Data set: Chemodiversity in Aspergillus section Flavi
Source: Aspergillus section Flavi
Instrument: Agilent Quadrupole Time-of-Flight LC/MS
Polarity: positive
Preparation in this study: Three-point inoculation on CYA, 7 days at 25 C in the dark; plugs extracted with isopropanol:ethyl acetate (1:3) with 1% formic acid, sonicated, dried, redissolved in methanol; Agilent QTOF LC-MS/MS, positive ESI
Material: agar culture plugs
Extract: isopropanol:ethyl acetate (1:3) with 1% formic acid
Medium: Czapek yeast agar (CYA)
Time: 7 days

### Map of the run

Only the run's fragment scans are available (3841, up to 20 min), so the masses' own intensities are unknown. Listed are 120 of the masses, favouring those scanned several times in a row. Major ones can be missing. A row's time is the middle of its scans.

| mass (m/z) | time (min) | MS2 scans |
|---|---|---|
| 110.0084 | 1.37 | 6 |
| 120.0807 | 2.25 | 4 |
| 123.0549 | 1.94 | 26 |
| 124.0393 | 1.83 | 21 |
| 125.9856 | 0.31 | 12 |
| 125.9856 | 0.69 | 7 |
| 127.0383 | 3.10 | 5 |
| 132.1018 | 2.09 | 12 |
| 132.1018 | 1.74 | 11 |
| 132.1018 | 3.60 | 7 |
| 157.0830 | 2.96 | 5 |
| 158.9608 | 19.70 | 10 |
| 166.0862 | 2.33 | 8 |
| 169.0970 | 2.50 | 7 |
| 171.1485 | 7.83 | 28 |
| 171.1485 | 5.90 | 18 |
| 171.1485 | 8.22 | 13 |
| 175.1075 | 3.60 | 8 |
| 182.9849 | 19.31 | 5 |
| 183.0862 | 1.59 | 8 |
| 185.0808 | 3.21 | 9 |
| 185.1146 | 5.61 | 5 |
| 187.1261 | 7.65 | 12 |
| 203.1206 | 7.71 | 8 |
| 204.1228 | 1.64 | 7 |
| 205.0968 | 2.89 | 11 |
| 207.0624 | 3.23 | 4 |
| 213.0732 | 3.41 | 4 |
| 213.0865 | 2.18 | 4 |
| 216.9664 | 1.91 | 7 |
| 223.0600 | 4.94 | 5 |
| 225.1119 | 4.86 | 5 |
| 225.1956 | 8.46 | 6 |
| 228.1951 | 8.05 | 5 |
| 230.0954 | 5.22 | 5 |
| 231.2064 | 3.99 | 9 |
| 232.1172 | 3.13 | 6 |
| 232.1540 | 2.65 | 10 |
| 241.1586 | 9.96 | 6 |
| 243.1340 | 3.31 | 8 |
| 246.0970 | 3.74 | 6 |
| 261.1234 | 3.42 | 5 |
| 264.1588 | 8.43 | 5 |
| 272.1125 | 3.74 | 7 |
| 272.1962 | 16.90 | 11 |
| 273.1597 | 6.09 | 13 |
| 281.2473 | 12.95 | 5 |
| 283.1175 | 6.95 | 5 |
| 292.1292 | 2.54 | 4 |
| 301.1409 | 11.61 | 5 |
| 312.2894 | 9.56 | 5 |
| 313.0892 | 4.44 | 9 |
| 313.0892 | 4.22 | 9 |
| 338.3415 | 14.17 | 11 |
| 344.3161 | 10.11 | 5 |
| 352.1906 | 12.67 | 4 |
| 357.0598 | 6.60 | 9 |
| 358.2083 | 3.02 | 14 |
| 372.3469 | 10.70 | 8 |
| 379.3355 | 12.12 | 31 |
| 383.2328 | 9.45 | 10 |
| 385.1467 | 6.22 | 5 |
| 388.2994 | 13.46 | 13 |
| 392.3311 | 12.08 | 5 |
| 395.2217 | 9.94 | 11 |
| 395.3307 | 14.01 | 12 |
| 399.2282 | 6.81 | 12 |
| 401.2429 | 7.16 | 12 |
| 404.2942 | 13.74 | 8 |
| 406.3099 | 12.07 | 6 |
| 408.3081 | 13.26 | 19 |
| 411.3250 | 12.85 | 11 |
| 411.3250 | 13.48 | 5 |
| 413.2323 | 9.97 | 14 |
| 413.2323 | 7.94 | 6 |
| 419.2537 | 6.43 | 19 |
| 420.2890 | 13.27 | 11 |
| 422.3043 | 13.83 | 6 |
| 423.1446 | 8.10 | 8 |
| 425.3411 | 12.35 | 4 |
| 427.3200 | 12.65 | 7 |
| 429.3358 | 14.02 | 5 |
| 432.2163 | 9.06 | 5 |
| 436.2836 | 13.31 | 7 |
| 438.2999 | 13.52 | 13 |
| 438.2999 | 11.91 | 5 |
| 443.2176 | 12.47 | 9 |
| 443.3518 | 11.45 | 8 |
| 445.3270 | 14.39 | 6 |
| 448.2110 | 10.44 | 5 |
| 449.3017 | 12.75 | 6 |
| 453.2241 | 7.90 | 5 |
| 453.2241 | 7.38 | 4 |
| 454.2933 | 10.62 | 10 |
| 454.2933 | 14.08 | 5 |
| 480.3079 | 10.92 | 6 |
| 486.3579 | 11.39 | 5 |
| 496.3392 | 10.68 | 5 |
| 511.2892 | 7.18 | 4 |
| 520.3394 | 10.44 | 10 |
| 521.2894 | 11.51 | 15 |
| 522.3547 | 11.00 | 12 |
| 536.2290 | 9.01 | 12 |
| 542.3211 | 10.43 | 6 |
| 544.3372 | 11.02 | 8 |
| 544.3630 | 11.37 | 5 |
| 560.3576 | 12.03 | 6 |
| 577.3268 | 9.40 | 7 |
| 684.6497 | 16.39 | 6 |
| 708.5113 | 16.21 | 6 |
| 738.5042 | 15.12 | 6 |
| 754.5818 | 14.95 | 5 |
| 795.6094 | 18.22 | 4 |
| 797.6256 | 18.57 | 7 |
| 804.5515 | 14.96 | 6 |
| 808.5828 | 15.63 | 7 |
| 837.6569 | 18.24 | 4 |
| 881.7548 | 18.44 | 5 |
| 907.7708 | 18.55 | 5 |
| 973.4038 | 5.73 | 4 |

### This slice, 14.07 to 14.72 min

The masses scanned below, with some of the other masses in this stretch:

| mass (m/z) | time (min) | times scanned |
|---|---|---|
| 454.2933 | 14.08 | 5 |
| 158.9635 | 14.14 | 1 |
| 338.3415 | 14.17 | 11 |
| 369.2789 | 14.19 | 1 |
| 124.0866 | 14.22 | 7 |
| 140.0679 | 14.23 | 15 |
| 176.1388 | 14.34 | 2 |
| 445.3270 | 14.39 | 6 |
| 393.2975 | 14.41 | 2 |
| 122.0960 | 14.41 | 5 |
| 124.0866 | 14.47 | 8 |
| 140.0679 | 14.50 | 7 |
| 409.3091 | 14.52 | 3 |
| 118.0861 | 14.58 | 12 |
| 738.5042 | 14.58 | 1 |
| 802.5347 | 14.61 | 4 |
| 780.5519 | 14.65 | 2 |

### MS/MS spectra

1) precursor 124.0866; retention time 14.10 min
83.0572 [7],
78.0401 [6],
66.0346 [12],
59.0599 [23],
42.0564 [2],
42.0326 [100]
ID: Composition C6H10N3+; not identified further. A better scan would help confirm this.

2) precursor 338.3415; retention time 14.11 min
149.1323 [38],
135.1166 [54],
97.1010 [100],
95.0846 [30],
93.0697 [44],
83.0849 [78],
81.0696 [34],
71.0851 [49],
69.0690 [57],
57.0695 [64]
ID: Ion C22H44NO+, likely [M+H]+ of C22H43NO; structure open. Confidence 0.92.
Peak assignments: 57.0695 C4H9+; 69.0690 C5H9+; 71.0851 C5H11+; 81.0696 C6H9+; 83.0849 C6H11+; 93.0697 C7H9+; 95.0846 C7H11+; 97.1010 C7H13+; 135.1166 C10H15+; 149.1323 C11H17+

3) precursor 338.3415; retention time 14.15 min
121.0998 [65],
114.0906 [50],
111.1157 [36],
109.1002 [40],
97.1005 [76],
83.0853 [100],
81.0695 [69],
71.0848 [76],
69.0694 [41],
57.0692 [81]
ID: Tentatively the lipid FA 22:1 amide (C22H43NO, [M+H]+). Confidence 0.57.
Peak assignments: 57.0692 C4H9+; 69.0694 C5H9+; 71.0848 C5H11+; 81.0695 C6H9+; 83.0853 C6H11+; 97.1005 C7H13+; 109.1002 C8H13+; 111.1157 C8H15+; 114.0906 C6H12NO+

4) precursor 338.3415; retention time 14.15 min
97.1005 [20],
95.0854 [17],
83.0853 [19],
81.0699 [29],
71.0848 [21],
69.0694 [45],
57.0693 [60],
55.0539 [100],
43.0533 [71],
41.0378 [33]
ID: Ion C22H44NO+, likely [M+H]+ of C22H43NO; structure open. Confidence 0.92. Class: Fatty Acyls.
Peak assignments: 41.0378 C3H5+; 43.0533 C3H7+; 55.0539 C4H7+; 57.0693 C4H9+; 69.0694 C5H9+; 71.0848 C5H11+; 81.0699 C6H9+; 83.0853 C6H11+; 95.0854 C7H11+; 97.1005 C7H13+

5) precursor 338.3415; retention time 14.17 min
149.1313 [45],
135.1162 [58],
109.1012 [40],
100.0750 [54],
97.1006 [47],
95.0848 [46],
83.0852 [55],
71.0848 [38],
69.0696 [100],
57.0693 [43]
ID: Tentatively the lipid FA 22:1 amide (C22H43NO, [M+H]+). Confidence 0.56.
Peak assignments: 57.0693 C4H9+; 69.0696 C5H9+; 71.0848 C5H11+; 83.0852 C6H11+; 95.0848 C7H11+; 97.1006 C7H13+; 100.0750 C5H10NO+; 109.1012 C8H13+; 135.1162 C10H15+; 149.1313 C11H17+

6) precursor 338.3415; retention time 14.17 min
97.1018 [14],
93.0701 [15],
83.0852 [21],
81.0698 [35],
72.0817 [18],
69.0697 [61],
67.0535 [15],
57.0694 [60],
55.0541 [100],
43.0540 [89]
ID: Ion C22H44NO+, likely [M+H]+ of C22H43NO; structure open. Confidence 0.92.
Peak assignments: 43.0540 C3H7+; 55.0541 C4H7+; 57.0694 C4H9+; 67.0535 C5H7+; 69.0697 C5H9+; 81.0698 C6H9+; 83.0852 C6H11+; 93.0701 C7H9+; 97.1018 C7H13+

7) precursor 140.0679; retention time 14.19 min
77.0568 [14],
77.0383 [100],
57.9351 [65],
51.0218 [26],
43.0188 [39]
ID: Tentative composition C5H11NNaO2+. A better scan would help confirm this. Some main peaks are unassigned, so the spectrum may be mixed.

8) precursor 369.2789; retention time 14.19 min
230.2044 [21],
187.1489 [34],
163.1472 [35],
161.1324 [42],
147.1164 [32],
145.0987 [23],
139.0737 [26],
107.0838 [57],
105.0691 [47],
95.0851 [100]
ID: Tentative composition C25H37O2+. Confidence 0.89.
Peak assignments: 95.0851 C7H11+; 105.0691 C8H9+; 147.1164 C11H15+; 161.1324 C12H17+; 163.1472 C12H19+

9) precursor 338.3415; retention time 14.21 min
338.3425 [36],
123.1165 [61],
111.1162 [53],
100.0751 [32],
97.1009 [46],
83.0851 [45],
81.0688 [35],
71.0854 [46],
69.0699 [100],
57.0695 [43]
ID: Ion C22H44NO+, likely [M+H]+ of C22H43NO; structure open. Confidence 0.77.
Peak assignments: 57.0695 C4H9+; 69.0699 C5H9+; 71.0854 C5H11+; 81.0688 C6H9+; 83.0851 C6H11+; 97.1009 C7H13+; 100.0751 C5H10NO+; 111.1162 C8H15+; 123.1165 C9H15+; 338.3425 precursor

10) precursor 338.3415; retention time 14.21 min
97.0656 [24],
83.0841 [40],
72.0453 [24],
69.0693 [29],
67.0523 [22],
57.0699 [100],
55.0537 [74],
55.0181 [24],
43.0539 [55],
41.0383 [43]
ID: Ion C22H44NO+, likely [M+H]+ of C22H43NO; structure open. Confidence 0.90.
Peak assignments: 41.0383 C3H5+; 43.0539 C3H7+; 55.0181 C3H3O+; 55.0537 C4H7+; 57.0699 C4H9+; 69.0693 C5H9+; 97.0656 C6H9O+

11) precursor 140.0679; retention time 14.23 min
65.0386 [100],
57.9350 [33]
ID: Ion C5H11NNaO2+, likely [M+Na]+ of C5H11NO2; structure open. A better scan would help confirm this. Confidence 0.71.
Peak assignments: 65.0386 C5H5+
Chance of each structure for C5H11NO2 [M+Na]+: 0.28 VALINE, CC(C)C(N)C(=O)O; 0.07 Isovaline, CCC(C)(N)C(=O)O; 0.05 4-aminopentanoic acid, CC(N)CCC(=O)O; 0.60 not listed

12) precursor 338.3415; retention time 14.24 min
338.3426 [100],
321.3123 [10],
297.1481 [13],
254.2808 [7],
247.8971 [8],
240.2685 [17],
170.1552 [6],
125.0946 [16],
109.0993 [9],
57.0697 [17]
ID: Ion C22H44NO+, likely [M+H]+ of C22H43NO; structure open.

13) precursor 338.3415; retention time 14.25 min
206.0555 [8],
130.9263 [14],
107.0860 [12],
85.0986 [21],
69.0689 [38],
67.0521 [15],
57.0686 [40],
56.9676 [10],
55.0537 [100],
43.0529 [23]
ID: Composition C22H44NO+; not identified further. A better scan would help confirm this. Confidence 0.92.
Peak assignments: 55.0537 C4H7+; 69.0689 C5H9+; 107.0860 C8H11+

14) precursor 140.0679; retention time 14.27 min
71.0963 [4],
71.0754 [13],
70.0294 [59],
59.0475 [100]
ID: Composition C5H11NNaO2+; not identified further. A better scan would help confirm this. Some main peaks are unassigned, so the spectrum may be mixed.

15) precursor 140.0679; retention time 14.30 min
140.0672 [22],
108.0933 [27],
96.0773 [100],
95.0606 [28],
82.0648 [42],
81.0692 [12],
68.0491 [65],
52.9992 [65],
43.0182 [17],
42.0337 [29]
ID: Ion C5H11NNaO2+, likely [M+Na]+ of C5H11NO2; structure open. A better scan would help confirm this. Confidence 0.80.
Peak assignments: 42.0337 C2H4N+ (loss of C3H7NaO2); 43.0182 C2H3O+ (loss of C3H8NNaO); 52.9992 CH2NaO+ (loss of C4H9NO); 68.0491 C4H6N+; 82.0648 C5H8N+; 96.0773 C4H11NNa+ (loss of CO2); 140.0672 precursor

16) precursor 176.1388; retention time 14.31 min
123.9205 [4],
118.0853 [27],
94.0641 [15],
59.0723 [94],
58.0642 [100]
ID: Tentative composition C7H18N3O2+. A better scan would help confirm this. Confidence 0.82.
Peak assignments: 58.0642 C3H8N+ (loss of C4H10N2O2); 94.0641 C6H8N+; 118.0853 C5H12NO2+ (loss of C2H6N2)

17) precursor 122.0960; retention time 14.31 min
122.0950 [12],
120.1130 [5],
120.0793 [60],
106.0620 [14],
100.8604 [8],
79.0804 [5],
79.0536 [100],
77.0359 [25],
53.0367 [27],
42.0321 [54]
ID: Composition C8H12N+; not identified further. A better scan would help confirm this.

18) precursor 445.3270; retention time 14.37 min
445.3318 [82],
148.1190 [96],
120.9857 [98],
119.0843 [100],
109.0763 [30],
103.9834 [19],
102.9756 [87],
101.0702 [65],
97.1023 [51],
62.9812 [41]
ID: By mass alone: 109.0763 C6H9N2+, 101.0702 C4H9N2O+.

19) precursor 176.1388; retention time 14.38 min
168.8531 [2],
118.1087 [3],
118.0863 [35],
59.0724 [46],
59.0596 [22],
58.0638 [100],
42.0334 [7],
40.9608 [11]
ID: Tentative composition C7H18N3O2+. A better scan would help confirm this.

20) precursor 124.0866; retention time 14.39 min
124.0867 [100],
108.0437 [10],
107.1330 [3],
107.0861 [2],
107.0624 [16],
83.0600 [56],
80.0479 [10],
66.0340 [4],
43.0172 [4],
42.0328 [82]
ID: Composition C6H10N3+; not identified further. A better scan would help confirm this. Confidence 0.98.
Peak assignments: 42.0328 C2H4N+ (loss of C4H6N2); 66.0340 C4H4N+ (loss of C2H6N2); 83.0600 C4H7N2+ (loss of C2H3N); 124.0867 precursor

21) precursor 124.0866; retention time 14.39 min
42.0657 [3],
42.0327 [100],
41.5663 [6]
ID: Composition C6H10N3+; not identified further. A better scan would help confirm this.

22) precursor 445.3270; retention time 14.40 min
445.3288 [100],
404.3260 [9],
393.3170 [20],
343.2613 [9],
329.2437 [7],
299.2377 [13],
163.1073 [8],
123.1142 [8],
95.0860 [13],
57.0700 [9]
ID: By mass alone: 163.1073 C6H15N2O3+, 57.0700 C4H9+.

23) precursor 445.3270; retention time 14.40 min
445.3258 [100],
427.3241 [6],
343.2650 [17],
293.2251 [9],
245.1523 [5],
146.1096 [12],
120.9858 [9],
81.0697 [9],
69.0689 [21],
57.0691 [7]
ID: By mass alone: 81.0697 C6H9+.

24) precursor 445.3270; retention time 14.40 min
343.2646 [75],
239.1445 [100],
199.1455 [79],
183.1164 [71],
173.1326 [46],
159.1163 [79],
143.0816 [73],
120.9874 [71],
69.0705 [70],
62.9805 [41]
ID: By mass alone: 173.1326 C13H17+, 159.1163 C12H15+, 143.0816 C6H11N2O2+.

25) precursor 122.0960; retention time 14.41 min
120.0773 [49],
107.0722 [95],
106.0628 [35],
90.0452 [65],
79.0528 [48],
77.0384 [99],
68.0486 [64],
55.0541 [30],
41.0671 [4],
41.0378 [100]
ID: Ion C8H12N+, likely [M+H]+ of C8H11N; structure open. Confidence 0.90.
Peak assignments: 41.0378 C3H5+ (loss of C5H7N); 55.0541 C4H7+ (loss of C4H5N); 68.0486 C4H6N+ (loss of C4H6); 77.0384 C6H5+ (loss of C2H7N); 107.0722 C7H9N+•
Chance of each structure for C8H11N [M+H]+: 0.17 2,4,6-Trimethylpyridine, Cc1cc(C)nc(C)c1; 0.06 2,3,6-trimethylpyridine, Cc1ccc(C)c(C)n1; 0.77 not listed

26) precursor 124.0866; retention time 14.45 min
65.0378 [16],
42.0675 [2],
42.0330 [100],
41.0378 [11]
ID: Ion C6H10N3+, likely [M+H]+ of C6H9N3; structure open. Confidence 0.78.
Peak assignments: 41.0378 C3H5+ (loss of C3H5N3); 42.0330 C2H4N+ (loss of C4H6N2); 65.0378 C5H5+ (loss of CH5N3)
Chance of each structure for C6H9N3 [M+H]+: 0.28 benzene-1,3,5-triamine, Nc1cc(N)cc(N)c1; 0.07 2-amino-4,6-dimethylpyrimidine, Cc1cc(C)nc(N)n1; 0.06 benzene-1,2,4-triamine, Nc1ccc(N)c(N)c1; 0.59 not listed

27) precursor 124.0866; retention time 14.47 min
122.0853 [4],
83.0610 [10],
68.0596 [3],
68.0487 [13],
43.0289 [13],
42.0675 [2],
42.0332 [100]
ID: Ion C6H10N3+, likely [M+H]+ of C6H9N3; structure open. Confidence 0.82.
Peak assignments: 42.0332 C2H4N+ (loss of C4H6N2); 68.0487 C4H6N+ (loss of C2H4N2); 83.0610 C4H7N2+ (loss of C2H3N)
Chance of each structure for C6H9N3 [M+H]+: 0.23 2,4,6-trimethyl-1,3,5-triazine, Cc1nc(C)nc(C)n1; 0.77 not listed

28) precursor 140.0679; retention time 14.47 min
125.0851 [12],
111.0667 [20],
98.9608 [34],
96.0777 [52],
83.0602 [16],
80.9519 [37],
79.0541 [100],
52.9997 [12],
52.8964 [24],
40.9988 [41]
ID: Tentative composition C5H11NNaO2+. A better scan would help confirm this. Some main peaks are unassigned, so the spectrum may be mixed.

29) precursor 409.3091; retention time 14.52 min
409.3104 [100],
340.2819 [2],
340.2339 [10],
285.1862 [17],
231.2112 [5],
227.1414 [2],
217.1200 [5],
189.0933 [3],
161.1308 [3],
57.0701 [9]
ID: Tentative composition C28H41O2+. A better scan would help confirm this.

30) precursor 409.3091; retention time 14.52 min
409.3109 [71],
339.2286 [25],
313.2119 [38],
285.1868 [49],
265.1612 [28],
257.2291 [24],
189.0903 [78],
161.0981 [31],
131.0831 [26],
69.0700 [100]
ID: Tentative composition C28H41O2+.

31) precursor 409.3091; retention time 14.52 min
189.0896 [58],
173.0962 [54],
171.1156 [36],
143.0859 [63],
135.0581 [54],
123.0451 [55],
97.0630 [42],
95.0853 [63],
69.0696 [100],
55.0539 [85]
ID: Tentative composition C28H41O2+. A better scan would help confirm this. Confidence 0.79.
Peak assignments: 55.0539 C4H7+; 69.0696 C5H9+; 95.0853 C7H11+; 143.0859 C11H11+; 171.1156 C13H15+; 173.0962 C12H13O+
Chance of each structure for C28H42O3 [M+H-H2O]+: 0.14 5,8-Epidioxyergosta-6,9(11),22-trien-3-ol, CC(C)C(C)C=CC(C)C1CCC2C34C=CC5(CC(O)CCC5(C)C3=CCC12C)OO4; 0.86 not listed

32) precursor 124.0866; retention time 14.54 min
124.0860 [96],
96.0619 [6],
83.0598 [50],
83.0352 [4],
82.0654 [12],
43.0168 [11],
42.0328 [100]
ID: Composition C6H10N3+; not identified further. A better scan would help confirm this. Confidence 0.98.
Peak assignments: 42.0328 C2H4N+ (loss of C4H6N2); 82.0654 C5H8N+ (loss of CH2N2); 83.0598 C4H7N2+ (loss of C2H3N); 124.0860 precursor

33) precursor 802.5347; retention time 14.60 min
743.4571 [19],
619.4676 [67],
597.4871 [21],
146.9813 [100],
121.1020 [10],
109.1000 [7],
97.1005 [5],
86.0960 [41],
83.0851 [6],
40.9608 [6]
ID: Ion C44H78NNaO8P+, likely [M+Na]+ of C44H78NO8P; structure open. Confidence 0.90. Class: Glycerophospholipids.
Peak assignments: 83.0851 C6H11+; 86.0960 C5H12N+; 97.1005 C7H13+; 146.9813 C2H5NaO4P+; 597.4871 C39H65O4+

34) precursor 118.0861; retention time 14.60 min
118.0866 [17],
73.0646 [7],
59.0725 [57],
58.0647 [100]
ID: Composition C5H12NO2+; not identified further. Confidence 1.00. Class: Carboxylic acids and derivatives.
Peak assignments: 58.0647 C3H8N+ (loss of C2H4O2); 73.0646 C4H9O+ (loss of CH3NO); 118.0866 precursor

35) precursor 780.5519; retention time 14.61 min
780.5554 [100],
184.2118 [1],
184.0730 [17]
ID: Elutes with scan 33, and together they fit one molecule, C44H78NO8P, as [M+Na]+ there and [M+H]+ here. The ion is then C44H79NO8P+.
Peak assignments: 184.0730 C5H15NO4P+; 780.5554 precursor

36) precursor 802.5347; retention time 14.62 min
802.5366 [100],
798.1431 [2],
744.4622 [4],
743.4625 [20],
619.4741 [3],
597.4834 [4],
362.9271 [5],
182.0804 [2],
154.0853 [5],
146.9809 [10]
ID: Likely the lipid PC 36:5 (C44H78NO8P, [M+Na]+). Confidence 0.81.
Peak assignments: 146.9809 C2H5NaO4P+; 154.0853 C8H12NO2+; 182.0804 C9H12NO3+; 743.4625 C41H69NaO8P+ (loss of C3H9N); 802.5366 precursor

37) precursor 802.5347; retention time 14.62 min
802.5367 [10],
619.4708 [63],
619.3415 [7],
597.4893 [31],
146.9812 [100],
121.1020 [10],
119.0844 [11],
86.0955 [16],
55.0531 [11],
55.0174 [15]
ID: Likely the lipid PC 36:5 (C44H78NO8P, [M+Na]+). A better scan would help confirm this. Confidence 0.75.
Peak assignments: 55.0174 C3H3O+; 86.0955 C5H12N+; 119.0844 C9H11+; 146.9812 C2H5NaO4P+; 802.5367 precursor

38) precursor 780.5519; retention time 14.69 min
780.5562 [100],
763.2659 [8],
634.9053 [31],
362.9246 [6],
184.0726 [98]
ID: Appears at about the same time as scan 36, and together they fit one molecule, C44H78NO8P, as [M+Na]+ there and [M+H]+ here. The ion is then C44H79NO8P+.
Peak assignments: 184.0726 C5H15NO4P+; 780.5562 precursor

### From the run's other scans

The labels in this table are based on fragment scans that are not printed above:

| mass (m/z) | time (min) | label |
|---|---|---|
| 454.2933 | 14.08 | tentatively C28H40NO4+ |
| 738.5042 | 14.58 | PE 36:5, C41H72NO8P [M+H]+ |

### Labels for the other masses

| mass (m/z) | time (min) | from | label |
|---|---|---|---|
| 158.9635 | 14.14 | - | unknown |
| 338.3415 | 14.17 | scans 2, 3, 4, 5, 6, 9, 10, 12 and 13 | tentatively FA 22:1 amide, C22H43NO [M+H]+, usually a lab contaminant |
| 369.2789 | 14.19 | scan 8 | tentatively C25H37O2+ |
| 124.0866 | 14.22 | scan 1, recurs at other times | probably C6H10N3+ (perhaps background, or a peak's tail) |
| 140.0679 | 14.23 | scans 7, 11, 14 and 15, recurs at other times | probably C5H11NO2 [M+Na]+ (perhaps background, or a peak's tail) |
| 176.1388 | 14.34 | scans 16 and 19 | tentatively C7H18N3O2+ |
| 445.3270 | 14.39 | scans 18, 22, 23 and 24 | unknown |
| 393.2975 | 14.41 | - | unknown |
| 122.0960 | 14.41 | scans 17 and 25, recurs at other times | probably C8H11N [M+H]+ (perhaps background, or a peak's tail) |
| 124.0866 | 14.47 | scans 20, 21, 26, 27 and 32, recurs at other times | probably C6H9N3 [M+H]+ (perhaps background, or a peak's tail) |
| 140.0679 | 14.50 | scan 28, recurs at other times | tentatively C5H11NNaO2+ (the spectrum may be mixed) (perhaps background, or a peak's tail) |
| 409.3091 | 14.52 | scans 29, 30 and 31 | tentatively C28H41O2+ |
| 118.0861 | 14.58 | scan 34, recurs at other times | C5H12NO2+ (perhaps background, or a peak's tail) |
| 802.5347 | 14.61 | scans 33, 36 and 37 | likely PC 36:5, C44H78NO8P [M+Na]+ |
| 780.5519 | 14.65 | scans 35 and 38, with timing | probably [M+H]+ of the molecule that gives 802.5347 (likely PC 36:5) |

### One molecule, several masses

- At 14.61 min, 2 masses probably come from one molecule, likely PC 36:5 (C44H78NO8P): 802.5347 [M+Na]+ and 780.5519 [M+H]+.